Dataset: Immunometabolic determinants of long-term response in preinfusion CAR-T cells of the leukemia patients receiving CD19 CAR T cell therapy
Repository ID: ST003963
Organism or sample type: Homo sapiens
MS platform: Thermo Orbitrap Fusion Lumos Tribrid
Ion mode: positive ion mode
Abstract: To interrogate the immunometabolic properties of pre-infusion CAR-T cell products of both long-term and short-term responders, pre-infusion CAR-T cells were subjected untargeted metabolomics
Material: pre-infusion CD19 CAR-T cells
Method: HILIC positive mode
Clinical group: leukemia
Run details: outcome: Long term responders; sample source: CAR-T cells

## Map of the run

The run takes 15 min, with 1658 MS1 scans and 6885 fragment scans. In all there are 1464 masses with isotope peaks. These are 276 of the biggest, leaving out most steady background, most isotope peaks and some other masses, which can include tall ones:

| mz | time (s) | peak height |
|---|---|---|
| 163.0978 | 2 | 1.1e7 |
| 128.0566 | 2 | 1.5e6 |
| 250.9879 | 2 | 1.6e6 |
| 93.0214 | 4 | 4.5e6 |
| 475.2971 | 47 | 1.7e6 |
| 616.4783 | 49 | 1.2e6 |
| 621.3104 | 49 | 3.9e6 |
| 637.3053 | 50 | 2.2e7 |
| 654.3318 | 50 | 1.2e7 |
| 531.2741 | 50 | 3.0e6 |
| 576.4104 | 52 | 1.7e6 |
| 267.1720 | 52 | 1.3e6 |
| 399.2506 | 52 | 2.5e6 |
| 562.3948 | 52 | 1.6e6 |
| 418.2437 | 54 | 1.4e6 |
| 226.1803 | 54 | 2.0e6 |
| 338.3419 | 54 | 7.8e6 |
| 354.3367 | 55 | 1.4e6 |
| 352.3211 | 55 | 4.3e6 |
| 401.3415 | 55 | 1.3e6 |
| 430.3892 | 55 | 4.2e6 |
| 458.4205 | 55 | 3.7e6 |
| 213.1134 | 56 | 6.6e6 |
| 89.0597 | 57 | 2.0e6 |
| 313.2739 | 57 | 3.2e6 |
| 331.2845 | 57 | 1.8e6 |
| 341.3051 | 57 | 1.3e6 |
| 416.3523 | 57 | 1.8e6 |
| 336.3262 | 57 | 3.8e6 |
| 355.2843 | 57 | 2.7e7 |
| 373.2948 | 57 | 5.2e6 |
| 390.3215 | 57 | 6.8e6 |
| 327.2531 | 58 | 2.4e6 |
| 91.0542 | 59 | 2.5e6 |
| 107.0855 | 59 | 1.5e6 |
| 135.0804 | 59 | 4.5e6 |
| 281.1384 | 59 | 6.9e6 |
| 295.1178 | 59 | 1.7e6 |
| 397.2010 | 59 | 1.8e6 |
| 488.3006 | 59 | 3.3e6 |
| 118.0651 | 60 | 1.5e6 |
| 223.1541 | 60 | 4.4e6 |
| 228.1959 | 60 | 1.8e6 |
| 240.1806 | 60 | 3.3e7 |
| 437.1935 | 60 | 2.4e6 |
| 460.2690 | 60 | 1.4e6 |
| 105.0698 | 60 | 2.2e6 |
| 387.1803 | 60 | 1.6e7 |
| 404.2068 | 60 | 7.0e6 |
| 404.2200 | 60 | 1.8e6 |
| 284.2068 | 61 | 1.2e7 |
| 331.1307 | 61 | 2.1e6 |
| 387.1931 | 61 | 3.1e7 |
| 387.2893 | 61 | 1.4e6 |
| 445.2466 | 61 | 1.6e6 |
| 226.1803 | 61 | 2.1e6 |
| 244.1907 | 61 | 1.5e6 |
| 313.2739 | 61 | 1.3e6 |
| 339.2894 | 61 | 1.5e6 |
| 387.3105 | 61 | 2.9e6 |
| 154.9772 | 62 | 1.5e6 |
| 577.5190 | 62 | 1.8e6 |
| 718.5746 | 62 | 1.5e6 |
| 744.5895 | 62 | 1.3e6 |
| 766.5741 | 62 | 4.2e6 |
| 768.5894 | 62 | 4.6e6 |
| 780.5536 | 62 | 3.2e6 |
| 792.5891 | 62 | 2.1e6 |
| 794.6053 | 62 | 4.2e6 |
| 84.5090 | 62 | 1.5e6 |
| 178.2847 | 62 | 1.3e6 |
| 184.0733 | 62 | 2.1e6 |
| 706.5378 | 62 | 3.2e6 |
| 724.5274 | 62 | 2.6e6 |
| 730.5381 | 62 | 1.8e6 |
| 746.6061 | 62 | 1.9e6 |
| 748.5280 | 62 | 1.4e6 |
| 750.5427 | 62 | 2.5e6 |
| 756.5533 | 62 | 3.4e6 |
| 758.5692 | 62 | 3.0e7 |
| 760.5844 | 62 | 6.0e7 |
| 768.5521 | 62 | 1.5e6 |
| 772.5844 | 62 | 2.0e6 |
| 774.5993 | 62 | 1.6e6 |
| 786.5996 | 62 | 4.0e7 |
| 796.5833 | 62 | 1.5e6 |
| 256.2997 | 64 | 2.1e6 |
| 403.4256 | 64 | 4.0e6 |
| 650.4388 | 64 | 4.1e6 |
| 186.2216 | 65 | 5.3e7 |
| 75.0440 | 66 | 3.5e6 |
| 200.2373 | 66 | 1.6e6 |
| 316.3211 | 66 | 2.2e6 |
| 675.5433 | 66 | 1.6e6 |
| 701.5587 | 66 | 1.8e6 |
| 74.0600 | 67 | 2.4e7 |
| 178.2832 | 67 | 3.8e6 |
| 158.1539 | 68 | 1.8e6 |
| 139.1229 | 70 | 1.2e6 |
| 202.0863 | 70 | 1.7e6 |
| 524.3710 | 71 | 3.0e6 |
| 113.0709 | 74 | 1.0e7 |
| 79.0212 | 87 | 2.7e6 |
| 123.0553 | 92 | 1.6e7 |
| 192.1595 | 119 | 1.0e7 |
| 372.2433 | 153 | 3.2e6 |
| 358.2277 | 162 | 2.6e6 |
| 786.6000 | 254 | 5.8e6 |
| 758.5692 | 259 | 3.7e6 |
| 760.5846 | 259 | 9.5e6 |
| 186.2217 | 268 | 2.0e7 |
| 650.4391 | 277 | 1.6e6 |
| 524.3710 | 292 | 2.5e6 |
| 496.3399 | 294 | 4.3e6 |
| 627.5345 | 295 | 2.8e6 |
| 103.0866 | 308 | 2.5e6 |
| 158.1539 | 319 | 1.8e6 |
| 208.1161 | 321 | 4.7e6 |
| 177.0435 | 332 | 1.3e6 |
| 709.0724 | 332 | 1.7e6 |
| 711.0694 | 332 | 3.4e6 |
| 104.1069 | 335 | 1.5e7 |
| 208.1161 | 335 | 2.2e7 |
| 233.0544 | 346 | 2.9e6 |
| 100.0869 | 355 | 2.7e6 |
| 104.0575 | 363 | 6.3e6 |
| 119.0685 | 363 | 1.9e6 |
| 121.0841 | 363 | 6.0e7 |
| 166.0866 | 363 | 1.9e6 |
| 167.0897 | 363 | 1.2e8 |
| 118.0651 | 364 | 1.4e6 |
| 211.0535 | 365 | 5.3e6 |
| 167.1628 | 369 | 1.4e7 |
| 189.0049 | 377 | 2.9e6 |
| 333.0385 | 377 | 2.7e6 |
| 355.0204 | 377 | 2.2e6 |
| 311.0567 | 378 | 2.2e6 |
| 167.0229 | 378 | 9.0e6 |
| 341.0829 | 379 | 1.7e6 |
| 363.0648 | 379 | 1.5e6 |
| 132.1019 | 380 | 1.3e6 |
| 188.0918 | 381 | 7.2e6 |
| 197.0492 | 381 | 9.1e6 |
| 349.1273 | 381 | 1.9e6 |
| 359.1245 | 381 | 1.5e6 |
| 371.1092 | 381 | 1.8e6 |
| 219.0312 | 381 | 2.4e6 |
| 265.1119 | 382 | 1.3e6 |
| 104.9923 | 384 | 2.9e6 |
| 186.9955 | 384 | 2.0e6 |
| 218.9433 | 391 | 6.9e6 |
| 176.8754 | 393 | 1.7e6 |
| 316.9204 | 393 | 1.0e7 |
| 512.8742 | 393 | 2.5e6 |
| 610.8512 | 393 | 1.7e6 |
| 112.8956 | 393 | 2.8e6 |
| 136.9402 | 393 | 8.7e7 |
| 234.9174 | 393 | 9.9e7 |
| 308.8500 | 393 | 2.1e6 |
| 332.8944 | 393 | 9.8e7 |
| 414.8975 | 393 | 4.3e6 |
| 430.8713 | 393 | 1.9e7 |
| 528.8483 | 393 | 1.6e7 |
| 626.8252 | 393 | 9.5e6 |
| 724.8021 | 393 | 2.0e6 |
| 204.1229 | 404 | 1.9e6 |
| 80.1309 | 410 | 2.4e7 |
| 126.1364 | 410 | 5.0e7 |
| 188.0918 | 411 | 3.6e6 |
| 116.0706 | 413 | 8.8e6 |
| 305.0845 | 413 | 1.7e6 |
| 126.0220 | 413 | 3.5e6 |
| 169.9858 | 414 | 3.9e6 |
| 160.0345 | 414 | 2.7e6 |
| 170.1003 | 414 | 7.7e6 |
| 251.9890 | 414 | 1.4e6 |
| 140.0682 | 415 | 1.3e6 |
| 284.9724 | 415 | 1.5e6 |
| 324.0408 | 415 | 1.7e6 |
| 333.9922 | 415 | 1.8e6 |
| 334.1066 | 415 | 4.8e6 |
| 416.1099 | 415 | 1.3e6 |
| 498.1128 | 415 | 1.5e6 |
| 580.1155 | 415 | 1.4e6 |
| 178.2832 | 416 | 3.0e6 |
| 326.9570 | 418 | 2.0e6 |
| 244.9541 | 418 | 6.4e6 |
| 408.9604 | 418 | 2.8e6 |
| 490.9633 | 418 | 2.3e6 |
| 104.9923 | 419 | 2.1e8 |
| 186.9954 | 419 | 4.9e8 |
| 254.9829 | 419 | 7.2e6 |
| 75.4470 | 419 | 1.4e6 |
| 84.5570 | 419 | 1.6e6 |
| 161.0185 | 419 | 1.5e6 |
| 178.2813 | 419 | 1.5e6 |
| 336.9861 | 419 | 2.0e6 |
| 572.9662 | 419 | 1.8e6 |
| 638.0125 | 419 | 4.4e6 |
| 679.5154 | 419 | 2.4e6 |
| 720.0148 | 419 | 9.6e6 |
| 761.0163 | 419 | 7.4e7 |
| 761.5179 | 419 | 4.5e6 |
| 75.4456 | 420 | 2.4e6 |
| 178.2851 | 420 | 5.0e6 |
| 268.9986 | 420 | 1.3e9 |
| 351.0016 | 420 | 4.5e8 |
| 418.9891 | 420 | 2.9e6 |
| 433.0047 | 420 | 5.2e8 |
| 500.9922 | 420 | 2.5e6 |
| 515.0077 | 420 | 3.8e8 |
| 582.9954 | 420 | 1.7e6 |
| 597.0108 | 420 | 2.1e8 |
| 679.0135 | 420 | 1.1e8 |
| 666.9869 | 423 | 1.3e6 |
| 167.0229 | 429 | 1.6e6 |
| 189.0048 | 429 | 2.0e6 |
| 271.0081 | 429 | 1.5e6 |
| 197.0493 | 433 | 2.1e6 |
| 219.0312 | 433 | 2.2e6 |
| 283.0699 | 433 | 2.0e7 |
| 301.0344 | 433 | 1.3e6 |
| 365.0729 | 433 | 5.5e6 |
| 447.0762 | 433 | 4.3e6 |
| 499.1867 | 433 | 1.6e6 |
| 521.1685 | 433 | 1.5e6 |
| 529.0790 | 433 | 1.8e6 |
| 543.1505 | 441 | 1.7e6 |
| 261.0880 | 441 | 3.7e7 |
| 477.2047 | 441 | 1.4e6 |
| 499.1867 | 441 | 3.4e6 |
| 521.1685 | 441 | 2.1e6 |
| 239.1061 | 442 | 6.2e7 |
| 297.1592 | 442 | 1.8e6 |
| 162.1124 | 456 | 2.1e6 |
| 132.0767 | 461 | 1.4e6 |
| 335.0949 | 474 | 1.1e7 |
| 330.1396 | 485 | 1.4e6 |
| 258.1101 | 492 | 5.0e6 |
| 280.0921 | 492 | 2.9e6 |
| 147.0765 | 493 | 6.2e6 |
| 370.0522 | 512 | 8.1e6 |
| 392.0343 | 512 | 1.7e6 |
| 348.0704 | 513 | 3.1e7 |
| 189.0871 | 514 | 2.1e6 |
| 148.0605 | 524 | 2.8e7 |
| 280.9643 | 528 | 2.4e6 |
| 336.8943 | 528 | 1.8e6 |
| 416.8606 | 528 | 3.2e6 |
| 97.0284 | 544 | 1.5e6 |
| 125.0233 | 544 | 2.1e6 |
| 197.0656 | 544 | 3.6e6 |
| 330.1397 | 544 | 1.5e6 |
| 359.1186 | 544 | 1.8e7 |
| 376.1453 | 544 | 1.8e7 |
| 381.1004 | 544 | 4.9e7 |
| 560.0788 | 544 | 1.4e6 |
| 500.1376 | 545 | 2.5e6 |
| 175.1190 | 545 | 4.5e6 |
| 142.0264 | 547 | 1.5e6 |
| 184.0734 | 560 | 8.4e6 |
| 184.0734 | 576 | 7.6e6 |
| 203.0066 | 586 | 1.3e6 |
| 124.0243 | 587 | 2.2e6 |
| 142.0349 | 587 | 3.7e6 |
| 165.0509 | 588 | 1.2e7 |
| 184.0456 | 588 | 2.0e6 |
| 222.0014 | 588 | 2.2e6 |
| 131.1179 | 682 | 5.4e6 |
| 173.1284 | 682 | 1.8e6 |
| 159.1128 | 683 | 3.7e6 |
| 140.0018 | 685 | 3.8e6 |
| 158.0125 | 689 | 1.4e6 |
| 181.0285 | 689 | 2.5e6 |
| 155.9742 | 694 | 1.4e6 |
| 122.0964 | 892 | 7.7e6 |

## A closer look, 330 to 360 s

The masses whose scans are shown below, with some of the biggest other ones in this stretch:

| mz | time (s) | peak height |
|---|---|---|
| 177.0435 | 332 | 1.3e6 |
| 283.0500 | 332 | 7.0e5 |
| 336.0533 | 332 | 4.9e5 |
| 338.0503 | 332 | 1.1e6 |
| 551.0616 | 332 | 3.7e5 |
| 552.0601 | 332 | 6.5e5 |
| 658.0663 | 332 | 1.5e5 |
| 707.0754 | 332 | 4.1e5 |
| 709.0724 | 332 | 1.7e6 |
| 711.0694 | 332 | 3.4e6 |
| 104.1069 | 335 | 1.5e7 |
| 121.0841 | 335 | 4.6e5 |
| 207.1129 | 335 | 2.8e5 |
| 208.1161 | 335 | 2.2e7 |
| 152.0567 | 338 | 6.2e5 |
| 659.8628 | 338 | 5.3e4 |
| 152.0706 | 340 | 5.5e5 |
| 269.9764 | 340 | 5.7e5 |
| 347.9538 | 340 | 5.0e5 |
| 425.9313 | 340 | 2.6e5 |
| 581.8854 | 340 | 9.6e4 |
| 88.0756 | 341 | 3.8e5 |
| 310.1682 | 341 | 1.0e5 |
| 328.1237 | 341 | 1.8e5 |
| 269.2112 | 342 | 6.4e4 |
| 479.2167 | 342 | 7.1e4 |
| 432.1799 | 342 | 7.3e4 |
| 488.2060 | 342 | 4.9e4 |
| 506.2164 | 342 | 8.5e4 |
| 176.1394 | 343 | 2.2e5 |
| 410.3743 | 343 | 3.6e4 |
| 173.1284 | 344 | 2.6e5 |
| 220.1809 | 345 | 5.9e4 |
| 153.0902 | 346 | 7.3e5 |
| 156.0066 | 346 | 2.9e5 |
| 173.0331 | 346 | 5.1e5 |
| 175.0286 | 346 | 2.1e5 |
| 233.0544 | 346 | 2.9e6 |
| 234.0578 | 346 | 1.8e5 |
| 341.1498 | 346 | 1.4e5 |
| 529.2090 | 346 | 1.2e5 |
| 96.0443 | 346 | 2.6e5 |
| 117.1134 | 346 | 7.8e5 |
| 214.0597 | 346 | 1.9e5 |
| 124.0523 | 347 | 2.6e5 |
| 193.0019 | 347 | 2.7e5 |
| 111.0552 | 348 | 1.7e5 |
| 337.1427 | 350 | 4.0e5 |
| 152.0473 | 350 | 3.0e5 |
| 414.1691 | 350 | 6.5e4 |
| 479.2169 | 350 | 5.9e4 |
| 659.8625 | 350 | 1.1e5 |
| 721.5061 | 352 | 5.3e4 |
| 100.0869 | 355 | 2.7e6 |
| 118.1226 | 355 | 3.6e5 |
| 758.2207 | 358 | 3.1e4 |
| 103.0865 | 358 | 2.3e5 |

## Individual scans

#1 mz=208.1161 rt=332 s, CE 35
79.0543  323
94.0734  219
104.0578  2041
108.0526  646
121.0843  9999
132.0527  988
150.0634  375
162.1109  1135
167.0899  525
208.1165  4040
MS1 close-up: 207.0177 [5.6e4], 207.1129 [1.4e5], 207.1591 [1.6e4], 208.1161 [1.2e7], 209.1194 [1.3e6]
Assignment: Composition C11H15N2O2+; not identified further. The selected precursor is its M+1 isotope peak.

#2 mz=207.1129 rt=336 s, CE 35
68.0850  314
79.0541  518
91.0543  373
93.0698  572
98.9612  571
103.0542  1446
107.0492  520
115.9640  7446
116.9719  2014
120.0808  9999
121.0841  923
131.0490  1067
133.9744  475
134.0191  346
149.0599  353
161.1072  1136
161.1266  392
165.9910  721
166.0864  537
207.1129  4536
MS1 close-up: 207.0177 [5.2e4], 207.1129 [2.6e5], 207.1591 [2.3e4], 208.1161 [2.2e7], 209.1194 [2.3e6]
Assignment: Mass differences fit CH2O2 to 161.1072. Fragments with one fitting formula: 166.0864 C9H12NO2+, 161.1072 C10H13N2+, 120.0808 C8H10N+, 107.0492 C7H7O+, 103.0542 C8H7+, 93.0698 C7H9+, 79.0541 C6H7+. Often a marker: 120.0808 (phenylalanine immonium); isomers are possible. No confident formula. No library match.

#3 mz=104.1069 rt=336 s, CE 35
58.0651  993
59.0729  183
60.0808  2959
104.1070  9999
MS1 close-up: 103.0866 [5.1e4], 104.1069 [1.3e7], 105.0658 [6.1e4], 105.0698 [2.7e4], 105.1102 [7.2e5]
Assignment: [M]+ of C5H14NO, probably Choline, C[N+](C)(C)CCO. Estimated probability 0.72. Likely class: Organonitrogen compounds.
Ranked candidates for C5H14NO [M]+:
- Choline, C[N+](C)(C)CCO, p=0.72
- none of these, p=0.28
Peak formulas, by exact mass:
- 104.1070 C5H14NO+ (precursor)
- 60.0808 C3H10N+ protonated trimethylamine
- 58.0651 C3H8N+ dimethyliminium

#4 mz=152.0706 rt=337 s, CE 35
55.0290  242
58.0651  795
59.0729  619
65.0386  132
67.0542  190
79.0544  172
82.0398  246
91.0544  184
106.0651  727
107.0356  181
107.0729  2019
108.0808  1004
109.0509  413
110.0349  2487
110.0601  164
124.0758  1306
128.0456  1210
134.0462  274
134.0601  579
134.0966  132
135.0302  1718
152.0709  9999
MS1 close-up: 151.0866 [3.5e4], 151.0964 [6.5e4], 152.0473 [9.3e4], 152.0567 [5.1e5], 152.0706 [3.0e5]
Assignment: Ion C8H10NO2+, likely [M+H]+ of C8H9NO2; structure open. The spectrum may be mixed.

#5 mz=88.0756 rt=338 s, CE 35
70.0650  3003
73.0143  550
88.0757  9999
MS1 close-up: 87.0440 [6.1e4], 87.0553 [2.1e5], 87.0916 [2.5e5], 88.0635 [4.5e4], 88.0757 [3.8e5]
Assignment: Composition C4H10NO+; not identified further. A better scan would help confirm this. Estimated probability 0.97.
Ranked candidates for C4H9NO [M+H]+:
- 1,2-dimethylaziridin-2-ol, CN1CC1(C)O, p=0.11
- 2-(1-Aziridinyl)ethanol, OCCN1CC1, p=0.09
- (1-methylaziridin-2-yl)methanol, CN1CC1CO, p=0.07
- none of these, p=0.73
Peak formulas, by exact mass:
- 88.0757 C4H10NO+ (precursor)
- 70.0650 C4H8N+ (loss of H2O)

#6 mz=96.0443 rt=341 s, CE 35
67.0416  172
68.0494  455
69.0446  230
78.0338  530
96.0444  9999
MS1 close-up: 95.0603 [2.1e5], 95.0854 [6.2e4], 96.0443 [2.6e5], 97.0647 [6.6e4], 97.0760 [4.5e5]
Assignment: Composition C5H6NO+; not identified further. Possibly formed in the source. Estimated probability 1.00.
Peak formulas, by exact mass:
- 96.0444 C5H6NO+ (precursor)
- 78.0338 C5H4N+ (loss of H2O)
- 68.0494 C4H6N+ (loss of CO)

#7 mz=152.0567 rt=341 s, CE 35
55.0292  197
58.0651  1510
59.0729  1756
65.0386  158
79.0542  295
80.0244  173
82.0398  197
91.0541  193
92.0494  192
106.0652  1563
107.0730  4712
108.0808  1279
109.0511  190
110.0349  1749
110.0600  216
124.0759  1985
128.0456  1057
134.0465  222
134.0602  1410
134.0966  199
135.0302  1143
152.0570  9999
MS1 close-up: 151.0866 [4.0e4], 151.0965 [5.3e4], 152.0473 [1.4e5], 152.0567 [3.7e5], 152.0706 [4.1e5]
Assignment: Fragments with one fitting formula: 135.0302 C5H3N4O+, 110.0349 C4H4N3O+, 106.0652 C7H8N+, 79.0542 C6H7+, 58.0651 C3H8N+. No confident formula. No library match. The spectrum may be mixed.

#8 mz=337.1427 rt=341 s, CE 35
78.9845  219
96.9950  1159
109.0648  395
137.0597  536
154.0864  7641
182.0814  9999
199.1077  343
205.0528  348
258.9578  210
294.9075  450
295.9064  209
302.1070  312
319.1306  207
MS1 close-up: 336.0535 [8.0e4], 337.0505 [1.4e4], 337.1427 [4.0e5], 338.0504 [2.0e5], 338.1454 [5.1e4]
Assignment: Ion formula probably C13H25N2O6S+. Estimated probability 0.74.
Peak formulas, by exact mass:
- 182.0814 C9H12NO3+
- 154.0864 C8H12NO2+
- 137.0597 C8H9O2+
- 96.9950 CH5O3S+

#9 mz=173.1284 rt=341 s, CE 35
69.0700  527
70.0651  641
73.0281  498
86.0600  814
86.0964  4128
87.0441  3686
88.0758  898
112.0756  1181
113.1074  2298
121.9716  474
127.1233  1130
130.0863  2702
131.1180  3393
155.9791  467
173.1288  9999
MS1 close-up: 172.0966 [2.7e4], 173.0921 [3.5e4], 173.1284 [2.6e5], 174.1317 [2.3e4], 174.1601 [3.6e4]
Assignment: Ion C8H17N2O2+, likely [M+H]+ of C8H16N2O2; structure open. Estimated probability 0.86.
Ranked candidates for C8H16N2O2 [M+H]+:
- CC(=O)C(=O)NCCCCCN (in silico), p=0.13
- N-(5-formamidopentyl)acetamide, CC(=O)NCCCCCNC=O (in silico), p=0.05
- 1-[4-(2-hydroxyethyl)piperazin-1-yl]ethanone, CC(=O)N1CCN(CCO)CC1, p=0.03
- none of these, p=0.79
Peak formulas, by exact mass:
- 173.1288 C8H17N2O2+ (precursor)
- 131.1180 C6H15N2O+ (loss of C2H2O)
- 130.0863 C6H12NO2+ (loss of C2H5N)
- 127.1233 C7H15N2+ (loss of CH2O2)
- 113.1074 C6H13N2+ (loss of C2H4O2)
- 112.0756 C6H10NO+ (loss of C2H7NO)
- 88.0758 C4H10NO+ (loss of C4H7NO)
- 87.0441 C4H7O2+ (loss of C4H10N2)
- 86.0964 C5H12N+ (loss of C3H5NO2)
- 86.0600 C4H8NO+ (loss of C4H9NO)
- 73.0281 C3H5O2+
- 70.0651 C4H8N+
- 69.0700 C5H9+

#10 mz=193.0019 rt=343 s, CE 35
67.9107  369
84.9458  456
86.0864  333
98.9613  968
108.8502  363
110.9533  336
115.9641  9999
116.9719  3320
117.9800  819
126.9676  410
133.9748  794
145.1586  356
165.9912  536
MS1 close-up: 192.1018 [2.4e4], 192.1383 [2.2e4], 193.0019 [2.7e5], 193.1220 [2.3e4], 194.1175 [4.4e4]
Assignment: Likely inorganic or metal-containing ion. Estimated probability 0.80.

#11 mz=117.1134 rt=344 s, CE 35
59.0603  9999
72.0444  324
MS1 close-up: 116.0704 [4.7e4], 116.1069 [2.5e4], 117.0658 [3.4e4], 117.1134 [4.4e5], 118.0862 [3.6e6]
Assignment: Composition C4H13N4+; not identified further. Estimated probability 1.00.
Peak formulas, by exact mass:
- 59.0603 C2H7N2+ (loss of C2H6N2)

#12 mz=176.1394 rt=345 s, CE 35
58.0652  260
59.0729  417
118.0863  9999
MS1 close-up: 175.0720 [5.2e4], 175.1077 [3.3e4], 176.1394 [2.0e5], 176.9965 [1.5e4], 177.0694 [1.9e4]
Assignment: Ion formula probably C7H18N3O2+. Estimated probability 0.84.
Peak formulas, by exact mass:
- 118.0863 C5H12NO2+ (loss of C2H6N2)

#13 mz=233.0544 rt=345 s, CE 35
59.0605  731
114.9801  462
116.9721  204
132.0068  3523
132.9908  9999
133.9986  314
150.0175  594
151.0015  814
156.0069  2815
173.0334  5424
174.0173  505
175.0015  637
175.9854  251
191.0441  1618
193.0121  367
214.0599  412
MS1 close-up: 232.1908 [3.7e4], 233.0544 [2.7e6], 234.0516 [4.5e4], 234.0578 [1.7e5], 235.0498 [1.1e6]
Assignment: Mass differences fit C2H2O to 191.0441, C2H4O2 to 173.0334. Fragments with one fitting formula: 59.0605 C2H7N2+. No confident formula. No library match.

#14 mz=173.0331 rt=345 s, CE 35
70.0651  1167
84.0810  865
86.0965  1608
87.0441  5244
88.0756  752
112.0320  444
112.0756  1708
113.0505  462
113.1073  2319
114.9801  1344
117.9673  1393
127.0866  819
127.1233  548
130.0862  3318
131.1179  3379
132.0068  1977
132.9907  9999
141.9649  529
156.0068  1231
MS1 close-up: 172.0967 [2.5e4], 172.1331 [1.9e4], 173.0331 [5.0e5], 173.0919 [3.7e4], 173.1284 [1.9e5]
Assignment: Mass differences fit NH3 to 156.0068. No confident formula. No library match.

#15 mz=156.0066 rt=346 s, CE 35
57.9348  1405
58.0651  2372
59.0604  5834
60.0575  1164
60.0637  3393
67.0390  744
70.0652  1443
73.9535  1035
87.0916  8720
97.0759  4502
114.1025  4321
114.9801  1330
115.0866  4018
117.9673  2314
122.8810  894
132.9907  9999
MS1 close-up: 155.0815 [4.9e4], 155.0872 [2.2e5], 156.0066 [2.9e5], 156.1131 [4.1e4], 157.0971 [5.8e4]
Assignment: No confident formula. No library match.

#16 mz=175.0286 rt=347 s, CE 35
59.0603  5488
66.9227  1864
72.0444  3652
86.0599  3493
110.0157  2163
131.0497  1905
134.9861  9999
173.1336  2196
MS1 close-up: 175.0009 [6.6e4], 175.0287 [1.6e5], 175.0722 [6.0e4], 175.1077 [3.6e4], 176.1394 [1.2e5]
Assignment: Fragments with one fitting formula: 86.0599 C4H8NO+, 72.0444 C3H6NO+, 59.0603 C2H7N2+. No confident formula. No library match. The spectrum may be mixed.

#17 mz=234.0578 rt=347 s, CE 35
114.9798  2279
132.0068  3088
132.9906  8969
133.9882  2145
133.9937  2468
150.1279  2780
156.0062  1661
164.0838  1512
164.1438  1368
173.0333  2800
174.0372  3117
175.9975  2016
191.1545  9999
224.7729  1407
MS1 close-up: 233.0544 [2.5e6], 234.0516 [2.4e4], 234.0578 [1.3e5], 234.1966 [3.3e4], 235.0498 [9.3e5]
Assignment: Mass differences fit C2H4O2 to 174.0372. No confident formula. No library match.

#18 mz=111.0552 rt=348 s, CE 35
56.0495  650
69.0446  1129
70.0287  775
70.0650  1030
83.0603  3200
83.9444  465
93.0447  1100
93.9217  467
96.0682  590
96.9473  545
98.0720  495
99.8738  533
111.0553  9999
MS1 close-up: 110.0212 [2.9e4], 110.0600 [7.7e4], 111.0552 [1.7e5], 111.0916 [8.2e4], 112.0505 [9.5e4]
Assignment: Ion C5H7N2O+, likely [M+H]+ of C5H6N2O; structure open. Estimated probability 0.92.
Ranked candidates for C5H6N2O [M+H]+:
- 1-(1H-imidazol-5-yl)ethanone, CC(=O)c1cnc[nH]1, p=0.06
- 4-methylpyrimidin-2-ol, Cc1ccnc(=O)[nH]1, p=0.04
- 4-amino-1H-pyridin-2-one, Nc1cc[nH]c(=O)c1, p=0.03
- 1,2-diazabicyclo[3.2.0]hept-3-en-6-one, O=C1CN2NC=CC12, p=0.03
- none of these, p=0.84
Peak formulas, by exact mass:
- 111.0553 C5H7N2O+ (precursor)
- 93.0447 C5H5N2+ (loss of H2O)
- 83.0603 C4H7N2+ (loss of CO)
- 70.0287 C3H4NO+ (loss of C2H3N)
- 69.0446 C3H5N2+ (loss of C2H2O)
- 56.0495 C3H6N+ (loss of C2HNO)

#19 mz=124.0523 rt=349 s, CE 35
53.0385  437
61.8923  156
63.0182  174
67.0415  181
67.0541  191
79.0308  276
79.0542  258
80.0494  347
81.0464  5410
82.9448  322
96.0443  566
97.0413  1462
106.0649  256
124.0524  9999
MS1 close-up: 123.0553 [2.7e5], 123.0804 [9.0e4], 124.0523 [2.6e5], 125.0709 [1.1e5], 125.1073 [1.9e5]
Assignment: Mass differences fit HCN to 97.0413, HNCO to 81.0464. Fragments with one fitting formula: 96.0443 C5H6NO+, 80.0494 C5H6N+, 53.0385 C4H5+. No confident formula. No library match.

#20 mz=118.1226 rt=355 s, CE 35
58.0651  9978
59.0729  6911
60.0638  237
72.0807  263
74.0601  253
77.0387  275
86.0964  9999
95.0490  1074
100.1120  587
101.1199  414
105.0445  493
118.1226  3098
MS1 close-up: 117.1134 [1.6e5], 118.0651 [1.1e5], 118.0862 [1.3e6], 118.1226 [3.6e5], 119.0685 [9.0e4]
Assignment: Composition C6H16NO+; not identified further. Estimated probability 1.00.
Peak formulas, by exact mass:
- 118.1226 C6H16NO+ (precursor)
- 100.1120 C6H14N+ (loss of H2O)
- 86.0964 C5H12N+ (loss of CH4O)
- 58.0651 C3H8N+ (loss of C3H8O)

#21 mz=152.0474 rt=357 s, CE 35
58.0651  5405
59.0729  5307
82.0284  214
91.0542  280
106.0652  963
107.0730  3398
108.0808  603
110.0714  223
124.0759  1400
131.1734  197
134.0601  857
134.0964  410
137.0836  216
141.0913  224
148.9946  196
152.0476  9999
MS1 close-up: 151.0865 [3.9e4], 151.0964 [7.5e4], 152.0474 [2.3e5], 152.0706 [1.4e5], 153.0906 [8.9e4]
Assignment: Composition C6H11KNO+; not identified further. This ion alone may not settle the call. Estimated probability 0.96.
Peak formulas, by exact mass:
- 152.0476 C6H11KNO+ (precursor)
- 58.0651 C3H8N+ (loss of C3H3KO)

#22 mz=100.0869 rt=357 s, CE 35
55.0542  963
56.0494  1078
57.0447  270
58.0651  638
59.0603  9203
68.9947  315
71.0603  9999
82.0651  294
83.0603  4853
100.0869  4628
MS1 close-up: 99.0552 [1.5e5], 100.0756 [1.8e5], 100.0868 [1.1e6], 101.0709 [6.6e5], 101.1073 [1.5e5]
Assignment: Composition C4H10N3+; not identified further. Estimated probability 1.00.
Peak formulas, by exact mass:
- 100.0869 C4H10N3+ (precursor)
- 83.0603 C4H7N2+ (loss of NH3)
- 71.0603 C3H7N2+ (loss of CH3N)
- 59.0603 C2H7N2+ (loss of C2H3N)
- 58.0651 C3H8N+ (loss of CH2N2)
- 56.0494 C3H6N+ (loss of CH4N2)

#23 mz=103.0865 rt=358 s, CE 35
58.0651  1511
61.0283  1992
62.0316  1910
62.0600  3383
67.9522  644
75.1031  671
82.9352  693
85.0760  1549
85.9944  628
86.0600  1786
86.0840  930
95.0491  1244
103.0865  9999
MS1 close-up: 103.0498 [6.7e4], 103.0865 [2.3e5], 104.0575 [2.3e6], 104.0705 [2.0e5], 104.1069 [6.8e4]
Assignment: Composition C4H11N2O+; not identified further. Estimated probability 0.99.
Peak formulas, by exact mass:
- 103.0865 C4H11N2O+ (precursor)
- 86.0600 C4H8NO+ (loss of NH3)
- 85.0760 C4H9N2+ (loss of H2O)
- 62.0600 C2H8NO+ (loss of C2H3N)
- 58.0651 C3H8N+ (loss of CH3NO)

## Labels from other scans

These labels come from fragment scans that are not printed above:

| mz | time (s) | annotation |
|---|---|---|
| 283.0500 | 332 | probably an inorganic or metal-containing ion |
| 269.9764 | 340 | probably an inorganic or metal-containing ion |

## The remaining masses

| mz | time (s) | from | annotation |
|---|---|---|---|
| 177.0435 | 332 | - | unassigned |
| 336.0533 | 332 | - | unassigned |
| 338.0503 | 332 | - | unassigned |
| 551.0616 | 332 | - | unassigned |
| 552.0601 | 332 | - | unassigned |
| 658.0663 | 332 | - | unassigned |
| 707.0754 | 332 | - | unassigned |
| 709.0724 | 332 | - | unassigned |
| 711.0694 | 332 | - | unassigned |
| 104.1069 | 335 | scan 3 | likely Choline, C5H14NO [M]+ |
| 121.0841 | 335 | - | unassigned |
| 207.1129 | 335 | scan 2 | unassigned |
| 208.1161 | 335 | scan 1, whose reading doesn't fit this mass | unassigned |
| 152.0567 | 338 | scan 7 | unassigned |
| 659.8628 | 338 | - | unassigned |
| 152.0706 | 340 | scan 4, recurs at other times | probably C8H9NO2 [M+H]+ (the spectrum may be mixed) (perhaps background, or a peak's tail) |
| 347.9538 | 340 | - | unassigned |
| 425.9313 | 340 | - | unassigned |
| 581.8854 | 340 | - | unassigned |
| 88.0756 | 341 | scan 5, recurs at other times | probably C4H10NO+ (perhaps background, or a peak's tail) |
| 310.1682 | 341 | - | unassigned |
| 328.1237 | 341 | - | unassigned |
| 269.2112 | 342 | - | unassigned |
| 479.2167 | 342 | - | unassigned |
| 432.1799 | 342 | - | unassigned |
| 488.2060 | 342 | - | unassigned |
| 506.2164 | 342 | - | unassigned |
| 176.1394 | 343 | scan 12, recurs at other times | tentatively C7H18N3O2+ (perhaps background, or a peak's tail) |
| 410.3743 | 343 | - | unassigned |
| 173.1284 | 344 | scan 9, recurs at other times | probably C8H16N2O2 [M+H]+ (perhaps background, or a peak's tail) |
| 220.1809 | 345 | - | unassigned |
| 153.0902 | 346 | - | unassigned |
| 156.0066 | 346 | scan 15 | unassigned |
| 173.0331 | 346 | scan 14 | unassigned |
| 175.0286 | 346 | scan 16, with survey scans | probably an isotope peak of 173.0331 |
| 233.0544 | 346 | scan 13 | unassigned |
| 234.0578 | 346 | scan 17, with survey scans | probably an isotope peak of 233.0544 |
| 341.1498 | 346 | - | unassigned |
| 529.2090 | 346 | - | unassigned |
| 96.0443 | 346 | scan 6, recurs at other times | C5H6NO+ (perhaps background, or a peak's tail) |
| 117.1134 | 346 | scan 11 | C4H13N4+ |
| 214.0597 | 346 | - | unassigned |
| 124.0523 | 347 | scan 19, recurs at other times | unassigned (perhaps background, or a peak's tail) |
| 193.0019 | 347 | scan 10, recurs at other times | probably an inorganic or metal-containing ion (perhaps background, or a peak's tail) |
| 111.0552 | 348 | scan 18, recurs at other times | probably C5H6N2O [M+H]+ (perhaps background, or a peak's tail) |
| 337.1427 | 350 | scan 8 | tentatively C13H25N2O6S+ |
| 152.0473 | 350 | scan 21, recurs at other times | probably C6H11KNO+ (perhaps background, or a peak's tail) |
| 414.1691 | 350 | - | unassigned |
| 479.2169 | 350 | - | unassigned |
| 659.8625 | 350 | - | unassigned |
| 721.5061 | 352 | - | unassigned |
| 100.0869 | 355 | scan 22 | C4H10N3+ |
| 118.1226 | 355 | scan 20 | C6H16NO+ |
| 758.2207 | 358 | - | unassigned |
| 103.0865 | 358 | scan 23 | C4H11N2O+ |